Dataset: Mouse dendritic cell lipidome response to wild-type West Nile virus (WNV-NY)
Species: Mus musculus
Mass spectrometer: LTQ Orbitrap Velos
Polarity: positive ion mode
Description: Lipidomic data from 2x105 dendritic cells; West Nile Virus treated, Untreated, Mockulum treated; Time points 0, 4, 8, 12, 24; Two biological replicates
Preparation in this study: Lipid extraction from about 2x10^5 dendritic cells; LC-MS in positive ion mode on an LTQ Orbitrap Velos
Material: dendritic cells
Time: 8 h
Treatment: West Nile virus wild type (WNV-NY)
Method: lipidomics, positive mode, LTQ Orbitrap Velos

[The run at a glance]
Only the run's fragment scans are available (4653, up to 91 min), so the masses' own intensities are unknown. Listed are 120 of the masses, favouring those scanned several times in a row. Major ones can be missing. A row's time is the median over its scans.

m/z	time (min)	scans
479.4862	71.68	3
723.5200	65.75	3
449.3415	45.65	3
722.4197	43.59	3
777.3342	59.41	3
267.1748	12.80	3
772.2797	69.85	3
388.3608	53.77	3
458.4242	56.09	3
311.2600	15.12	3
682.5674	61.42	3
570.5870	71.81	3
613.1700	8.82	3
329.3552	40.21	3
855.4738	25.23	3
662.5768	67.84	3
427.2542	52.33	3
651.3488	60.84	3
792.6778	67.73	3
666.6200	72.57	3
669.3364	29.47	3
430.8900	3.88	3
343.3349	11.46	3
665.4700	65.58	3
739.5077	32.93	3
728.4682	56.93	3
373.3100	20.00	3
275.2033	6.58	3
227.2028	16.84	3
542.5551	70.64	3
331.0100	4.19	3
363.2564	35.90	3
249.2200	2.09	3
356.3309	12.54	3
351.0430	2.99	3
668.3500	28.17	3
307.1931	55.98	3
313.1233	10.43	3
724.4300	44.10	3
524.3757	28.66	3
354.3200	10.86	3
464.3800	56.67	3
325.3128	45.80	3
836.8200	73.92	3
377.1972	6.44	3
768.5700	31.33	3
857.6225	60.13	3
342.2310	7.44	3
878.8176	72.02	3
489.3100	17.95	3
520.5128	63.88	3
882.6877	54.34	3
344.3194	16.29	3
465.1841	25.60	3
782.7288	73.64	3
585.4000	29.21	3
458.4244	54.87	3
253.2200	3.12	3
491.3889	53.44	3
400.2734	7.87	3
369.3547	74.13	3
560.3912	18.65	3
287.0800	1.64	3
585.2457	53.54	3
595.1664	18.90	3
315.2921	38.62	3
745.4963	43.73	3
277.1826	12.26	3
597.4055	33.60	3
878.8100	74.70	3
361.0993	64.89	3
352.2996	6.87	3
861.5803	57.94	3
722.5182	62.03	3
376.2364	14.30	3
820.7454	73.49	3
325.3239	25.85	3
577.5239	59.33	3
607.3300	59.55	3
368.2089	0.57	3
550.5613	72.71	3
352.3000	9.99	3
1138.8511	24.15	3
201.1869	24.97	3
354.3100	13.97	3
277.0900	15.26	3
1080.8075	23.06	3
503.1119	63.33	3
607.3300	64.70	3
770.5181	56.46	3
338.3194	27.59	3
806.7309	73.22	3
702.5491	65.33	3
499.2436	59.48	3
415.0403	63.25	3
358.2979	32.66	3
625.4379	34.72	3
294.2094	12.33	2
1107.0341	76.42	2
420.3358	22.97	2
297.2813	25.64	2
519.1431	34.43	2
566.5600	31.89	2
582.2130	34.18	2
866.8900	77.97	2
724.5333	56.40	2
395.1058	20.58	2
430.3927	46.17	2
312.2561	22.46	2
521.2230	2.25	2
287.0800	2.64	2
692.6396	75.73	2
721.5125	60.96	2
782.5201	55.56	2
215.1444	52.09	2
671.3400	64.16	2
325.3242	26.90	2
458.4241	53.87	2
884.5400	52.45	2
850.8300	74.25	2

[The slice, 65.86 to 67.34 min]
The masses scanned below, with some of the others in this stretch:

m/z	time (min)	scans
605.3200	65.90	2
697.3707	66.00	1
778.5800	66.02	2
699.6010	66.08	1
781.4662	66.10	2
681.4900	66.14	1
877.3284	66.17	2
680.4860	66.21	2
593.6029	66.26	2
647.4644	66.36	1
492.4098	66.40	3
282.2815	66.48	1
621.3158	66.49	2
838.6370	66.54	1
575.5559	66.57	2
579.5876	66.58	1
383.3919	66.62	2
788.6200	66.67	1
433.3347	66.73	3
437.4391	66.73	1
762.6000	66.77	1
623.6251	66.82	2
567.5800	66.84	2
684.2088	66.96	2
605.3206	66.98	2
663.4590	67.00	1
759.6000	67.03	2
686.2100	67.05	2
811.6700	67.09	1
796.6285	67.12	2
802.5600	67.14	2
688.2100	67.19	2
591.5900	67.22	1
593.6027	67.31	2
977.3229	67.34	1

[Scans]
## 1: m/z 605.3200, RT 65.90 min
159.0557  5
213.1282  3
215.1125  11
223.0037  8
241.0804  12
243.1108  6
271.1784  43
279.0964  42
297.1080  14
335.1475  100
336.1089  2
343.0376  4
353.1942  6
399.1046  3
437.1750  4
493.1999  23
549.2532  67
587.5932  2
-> Best ion formula, uncertain: C33H51O6P2+. This scan alone may not settle the call.

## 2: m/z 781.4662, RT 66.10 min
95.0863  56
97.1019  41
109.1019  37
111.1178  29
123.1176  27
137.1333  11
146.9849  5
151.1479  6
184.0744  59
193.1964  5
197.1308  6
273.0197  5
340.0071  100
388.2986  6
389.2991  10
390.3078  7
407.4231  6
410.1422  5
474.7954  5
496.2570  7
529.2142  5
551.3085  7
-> By mass alone: 137.1333 C10H17+, 123.1176 C9H15+, 111.1178 C8H15+, 109.1019 C8H13+, 97.1019 C7H13+, 95.0863 C7H11+. Formula: undetermined. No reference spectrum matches.

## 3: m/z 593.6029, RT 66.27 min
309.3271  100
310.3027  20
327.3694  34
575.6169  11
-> Best ion formula, uncertain: C38H77N2O2+.

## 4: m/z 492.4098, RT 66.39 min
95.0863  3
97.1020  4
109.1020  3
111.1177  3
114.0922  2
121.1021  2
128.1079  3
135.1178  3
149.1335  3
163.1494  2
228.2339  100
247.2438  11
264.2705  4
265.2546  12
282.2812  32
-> Tentative formulas, best first: C30H54NO4+ 0.80. Top candidate: [M+H]+ of C30H53NO4. If C30H54NO4+: fragments: 282.2812 C18H36NO+, 265.2546 C18H33O+, 264.2705 C18H34N+, 247.2438 C18H31+, 228.2339 C14H30NO+. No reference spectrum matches.

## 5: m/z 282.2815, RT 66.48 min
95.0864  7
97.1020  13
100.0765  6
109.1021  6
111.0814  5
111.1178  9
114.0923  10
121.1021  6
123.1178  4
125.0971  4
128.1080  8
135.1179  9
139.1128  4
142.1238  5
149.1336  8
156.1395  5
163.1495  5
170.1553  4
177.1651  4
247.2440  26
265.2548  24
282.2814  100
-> C18H35NO, seen as [M+H]+: FA 18:1 amide.
Fragment ions:
- 95.0864 C7H11+ loss of C11H25NO
- 97.1020 C7H13+ loss of C11H23NO
- 100.0765 C5H10NO+ loss of C13H26
- 109.1021 C8H13+ loss of C10H23NO
- 111.0814 C7H11O+ loss of C11H25N
- 111.1178 C8H15+ loss of C10H21NO
- 114.0923 C6H12NO+ loss of C12H24
- 121.1021 C9H13+
- 123.1178 C9H15+ loss of C9H21NO
- 125.0971 C8H13O+ loss of C10H23N
- 128.1080 C7H14NO+ loss of C11H22
- 135.1179 C10H15+
- 139.1128 C9H15O+ loss of C9H21N
- 142.1238 C8H16NO+ loss of C10H20
- 149.1336 C11H17+
- 156.1395 C9H18NO+ loss of C9H18
- 170.1553 C10H20NO+ loss of C8H16
- 247.2440 C18H31+ loss of H2O + NH3
- 265.2548 C18H33O+ loss of NH3
- 282.2814 C18H36NO+ precursor

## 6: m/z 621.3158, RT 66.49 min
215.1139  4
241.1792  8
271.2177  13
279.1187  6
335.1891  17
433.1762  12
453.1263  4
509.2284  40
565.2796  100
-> The ion is C33H51O7P2+. This scan alone may not settle the call.

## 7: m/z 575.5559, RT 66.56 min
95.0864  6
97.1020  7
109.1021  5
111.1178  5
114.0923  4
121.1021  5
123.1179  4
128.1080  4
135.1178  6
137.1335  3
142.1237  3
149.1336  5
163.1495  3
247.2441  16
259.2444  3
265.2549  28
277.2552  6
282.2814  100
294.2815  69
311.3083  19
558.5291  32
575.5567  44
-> The ion is C37H71N2O2+. Confidence 0.97.
Fragment ions:
- 95.0864 C7H11+
- 97.1020 C7H13+
- 109.1021 C8H13+
- 111.1178 C8H15+
- 121.1021 C9H13+
- 135.1178 C10H15+
- 149.1336 C11H17+
- 247.2441 C18H31+
- 265.2549 C18H33O+
- 277.2552 C19H33O+
- 282.2814 C18H36NO+
- 294.2815 C19H36NO+
- 311.3083 C19H39N2O+
- 558.5291 C37H68NO2+ loss of NH3
- 575.5567 C37H71N2O2+ precursor

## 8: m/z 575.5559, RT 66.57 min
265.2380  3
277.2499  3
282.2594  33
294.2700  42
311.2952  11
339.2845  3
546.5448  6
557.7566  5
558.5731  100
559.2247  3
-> The ion is C37H71N2O2+. This scan alone may not settle the call. Much of the strong signal is not assigned to this ion.

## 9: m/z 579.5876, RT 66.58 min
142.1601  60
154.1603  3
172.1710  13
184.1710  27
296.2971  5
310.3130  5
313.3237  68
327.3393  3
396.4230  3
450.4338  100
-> Likely formula C37H74N2O2 ([M+H]+, ion C37H75N2O2+). Confidence 0.95.
Fragment ions:
- 142.1601 C9H20N+
- 172.1710 C10H22NO+
- 184.1710 C11H22NO+
- 296.2971 C19H38NO+
- 310.3130 C20H40NO+
- 313.3237 C19H41N2O+
- 450.4338 C29H56NO2+ loss of C8H19N

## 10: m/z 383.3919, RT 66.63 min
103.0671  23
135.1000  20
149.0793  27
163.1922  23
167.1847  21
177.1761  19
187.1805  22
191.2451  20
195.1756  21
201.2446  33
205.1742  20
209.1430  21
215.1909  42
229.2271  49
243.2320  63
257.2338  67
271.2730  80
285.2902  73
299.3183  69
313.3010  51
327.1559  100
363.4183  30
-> Best ion formula, uncertain: C25H51O2+. This scan alone may not settle the call. Much of the strong signal is not assigned to this ion.

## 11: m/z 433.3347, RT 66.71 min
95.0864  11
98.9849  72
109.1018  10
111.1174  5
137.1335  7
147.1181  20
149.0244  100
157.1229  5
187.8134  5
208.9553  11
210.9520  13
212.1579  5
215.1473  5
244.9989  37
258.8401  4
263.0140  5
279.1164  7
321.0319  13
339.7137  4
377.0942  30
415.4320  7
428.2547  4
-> By mass alone: 147.1181 C11H15+, 137.1335 C10H17+, 111.1174 C8H15+, 109.1018 C8H13+, 95.0864 C7H11+. Formula: undetermined. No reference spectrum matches.

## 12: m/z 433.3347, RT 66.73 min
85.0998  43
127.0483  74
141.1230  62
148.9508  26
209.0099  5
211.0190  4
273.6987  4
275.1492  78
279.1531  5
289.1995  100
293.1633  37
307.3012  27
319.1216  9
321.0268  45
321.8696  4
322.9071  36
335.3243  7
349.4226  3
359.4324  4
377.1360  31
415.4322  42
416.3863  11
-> Best ion formula, uncertain: C27H45O4+. Much of the strong signal is not assigned to this ion.

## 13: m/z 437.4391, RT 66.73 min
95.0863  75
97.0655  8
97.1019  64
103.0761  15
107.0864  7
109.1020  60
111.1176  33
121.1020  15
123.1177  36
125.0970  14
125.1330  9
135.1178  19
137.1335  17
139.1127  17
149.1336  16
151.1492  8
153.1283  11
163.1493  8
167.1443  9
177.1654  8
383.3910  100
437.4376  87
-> Precursor ion composition C29H57O2+; no structure assigned.
Fragment ions:
- 95.0863 C7H11+
- 97.0655 C6H9O+
- 97.1019 C7H13+
- 103.0761 C5H11O2+
- 107.0864 C8H11+
- 109.1020 C8H13+
- 111.1176 C8H15+
- 121.1020 C9H13+
- 123.1177 C9H15+
- 125.0970 C8H13O+
- 125.1330 C9H17+
- 135.1178 C10H15+
- 137.1335 C10H17+
- 139.1127 C9H15O+
- 149.1336 C11H17+
- 151.1492 C11H19+
- 153.1283 C10H17O+
- 163.1493 C12H19+
- 167.1443 C11H19O+
- 177.1654 C13H21+
- 383.3910 C25H51O2+ loss of C4H6
- 437.4376 C29H57O2+ precursor

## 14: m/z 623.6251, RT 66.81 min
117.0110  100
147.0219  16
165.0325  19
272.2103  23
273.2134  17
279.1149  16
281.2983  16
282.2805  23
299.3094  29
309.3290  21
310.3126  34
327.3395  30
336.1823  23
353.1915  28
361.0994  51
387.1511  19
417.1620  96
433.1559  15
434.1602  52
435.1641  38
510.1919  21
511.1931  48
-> Formula: undetermined. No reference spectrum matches.

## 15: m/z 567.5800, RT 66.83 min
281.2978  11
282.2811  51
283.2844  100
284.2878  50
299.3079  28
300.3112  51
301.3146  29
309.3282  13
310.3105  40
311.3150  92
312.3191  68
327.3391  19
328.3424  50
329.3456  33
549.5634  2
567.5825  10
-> Best ion formula, uncertain: C36H73N2O2+. The selected precursor is its M+2 isotope peak.

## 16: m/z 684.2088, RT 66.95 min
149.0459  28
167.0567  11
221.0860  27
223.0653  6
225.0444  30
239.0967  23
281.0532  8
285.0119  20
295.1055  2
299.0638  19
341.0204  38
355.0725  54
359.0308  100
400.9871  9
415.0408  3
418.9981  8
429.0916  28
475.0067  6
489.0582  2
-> Likely siloxane background ion. Confidence 0.95.

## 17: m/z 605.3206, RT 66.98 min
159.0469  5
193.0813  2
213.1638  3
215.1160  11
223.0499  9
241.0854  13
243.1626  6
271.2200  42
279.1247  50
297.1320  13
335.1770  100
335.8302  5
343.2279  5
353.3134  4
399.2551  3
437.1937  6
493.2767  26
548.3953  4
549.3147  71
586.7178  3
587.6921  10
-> The ion is C33H51O6P2+. This scan alone may not settle the call.

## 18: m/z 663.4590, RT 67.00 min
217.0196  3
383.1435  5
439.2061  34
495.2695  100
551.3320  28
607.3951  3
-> Putatively Tris(2,4-di-tert-butylphenyl)phosphate (C42H63O4P, [M+H]+): CC(C)(C)c1ccc(OP(=O)(Oc2ccc(C(C)(C)C)cc2C(C)(C)C)Oc2ccc(C(C)(C)C)cc2C(C)(C)C)c(C(C)(C)C)c1. Belongs to Organic acids and derivatives / Organic phosphoric acids and derivatives.
Fragment ions:
- 383.1435 C22H24O4P+
- 439.2061 C26H32O4P+
- 495.2695 C30H40O4P+ loss of C12H24
- 551.3320 C34H48O4P+ loss of C8H16
- 607.3951 C38H56O4P+ loss of C4H8

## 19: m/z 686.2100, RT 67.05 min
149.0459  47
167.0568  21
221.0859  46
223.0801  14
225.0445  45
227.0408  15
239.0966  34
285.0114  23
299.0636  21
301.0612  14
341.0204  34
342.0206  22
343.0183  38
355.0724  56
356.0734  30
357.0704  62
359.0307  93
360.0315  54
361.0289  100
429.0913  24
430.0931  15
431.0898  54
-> Likely siloxane background ion. Confidence 0.95.

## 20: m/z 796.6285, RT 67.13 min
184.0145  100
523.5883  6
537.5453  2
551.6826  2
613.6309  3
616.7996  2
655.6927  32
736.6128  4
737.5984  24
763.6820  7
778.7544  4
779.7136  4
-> Best ion formula, uncertain: C46H87NO7P+. Confidence 0.65.

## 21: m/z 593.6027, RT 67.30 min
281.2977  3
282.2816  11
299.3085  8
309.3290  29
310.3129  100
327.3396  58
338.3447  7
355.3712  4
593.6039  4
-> Likely CCCCCCCCCCCCCCCCCC(=O)NCCNC(=O)CCCCCCCCCCCCCCCCC or a close isomer (C38H76N2O2, [M+H]+). Confidence 0.74. Class: Fatty Acyls.
Fragment ions:
- 282.2816 C18H36NO+
- 299.3085 C18H39N2O+
- 309.3290 C20H41N2+
- 310.3129 C20H40NO+
- 327.3396 C20H43N2O+
- 338.3447 C22H44NO+
- 593.6039 C38H77N2O2+ precursor

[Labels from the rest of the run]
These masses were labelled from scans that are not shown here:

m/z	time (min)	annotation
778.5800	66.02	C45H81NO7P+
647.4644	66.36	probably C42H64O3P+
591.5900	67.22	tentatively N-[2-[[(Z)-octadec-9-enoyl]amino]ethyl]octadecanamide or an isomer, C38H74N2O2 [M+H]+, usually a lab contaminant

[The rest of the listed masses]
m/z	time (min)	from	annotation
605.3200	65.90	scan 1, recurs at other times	tentatively C33H51O6P2+ (perhaps background, or a peak's tail)
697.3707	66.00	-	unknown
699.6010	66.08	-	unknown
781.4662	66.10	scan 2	unknown
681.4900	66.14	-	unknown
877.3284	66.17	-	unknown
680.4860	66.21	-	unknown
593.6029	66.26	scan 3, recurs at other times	tentatively C38H77N2O2+ (perhaps background, or a peak's tail)
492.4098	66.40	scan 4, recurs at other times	unknown (perhaps background, or a peak's tail)
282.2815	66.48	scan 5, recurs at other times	putatively FA 18:1 amide, C18H35NO [M+H]+, usually a lab contaminant (perhaps background, or a peak's tail)
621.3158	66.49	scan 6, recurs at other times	probably C33H51O7P2+ (perhaps background, or a peak's tail)
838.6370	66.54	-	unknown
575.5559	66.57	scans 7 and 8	C37H71N2O2+
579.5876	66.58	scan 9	probably C37H74N2O2 [M+H]+
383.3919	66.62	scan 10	tentatively C25H51O2+ (the spectrum may be mixed)
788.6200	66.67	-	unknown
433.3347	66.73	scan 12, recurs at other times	tentatively C27H45O4+ (the spectrum may be mixed) (perhaps background, or a peak's tail)
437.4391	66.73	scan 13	C29H57O2+
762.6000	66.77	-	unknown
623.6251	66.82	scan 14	unknown
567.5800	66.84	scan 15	perhaps an isotope peak of C36H73N2O2+
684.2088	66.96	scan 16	probably a siloxane background ion
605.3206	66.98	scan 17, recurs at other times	probably C33H51O6P2+ (perhaps background, or a peak's tail)
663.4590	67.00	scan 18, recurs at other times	putatively Tris(2,4-di-tert-butylphenyl)phosphate, C42H63O4P [M+H]+, usually a lab contaminant (perhaps background, or a peak's tail)
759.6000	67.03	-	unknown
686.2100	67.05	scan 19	probably a siloxane background ion
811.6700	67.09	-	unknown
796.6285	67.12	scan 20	tentatively C46H87NO7P+
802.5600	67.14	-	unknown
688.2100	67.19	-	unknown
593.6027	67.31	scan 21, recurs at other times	likely CCCCCCCCCCCCCCCCCC(=O)NCCNC(=O)CCCCCCCCCCCCCCCCC or an isomer, C38H76N2O2 [M+H]+, usually a lab contaminant (perhaps background, or a peak's tail)
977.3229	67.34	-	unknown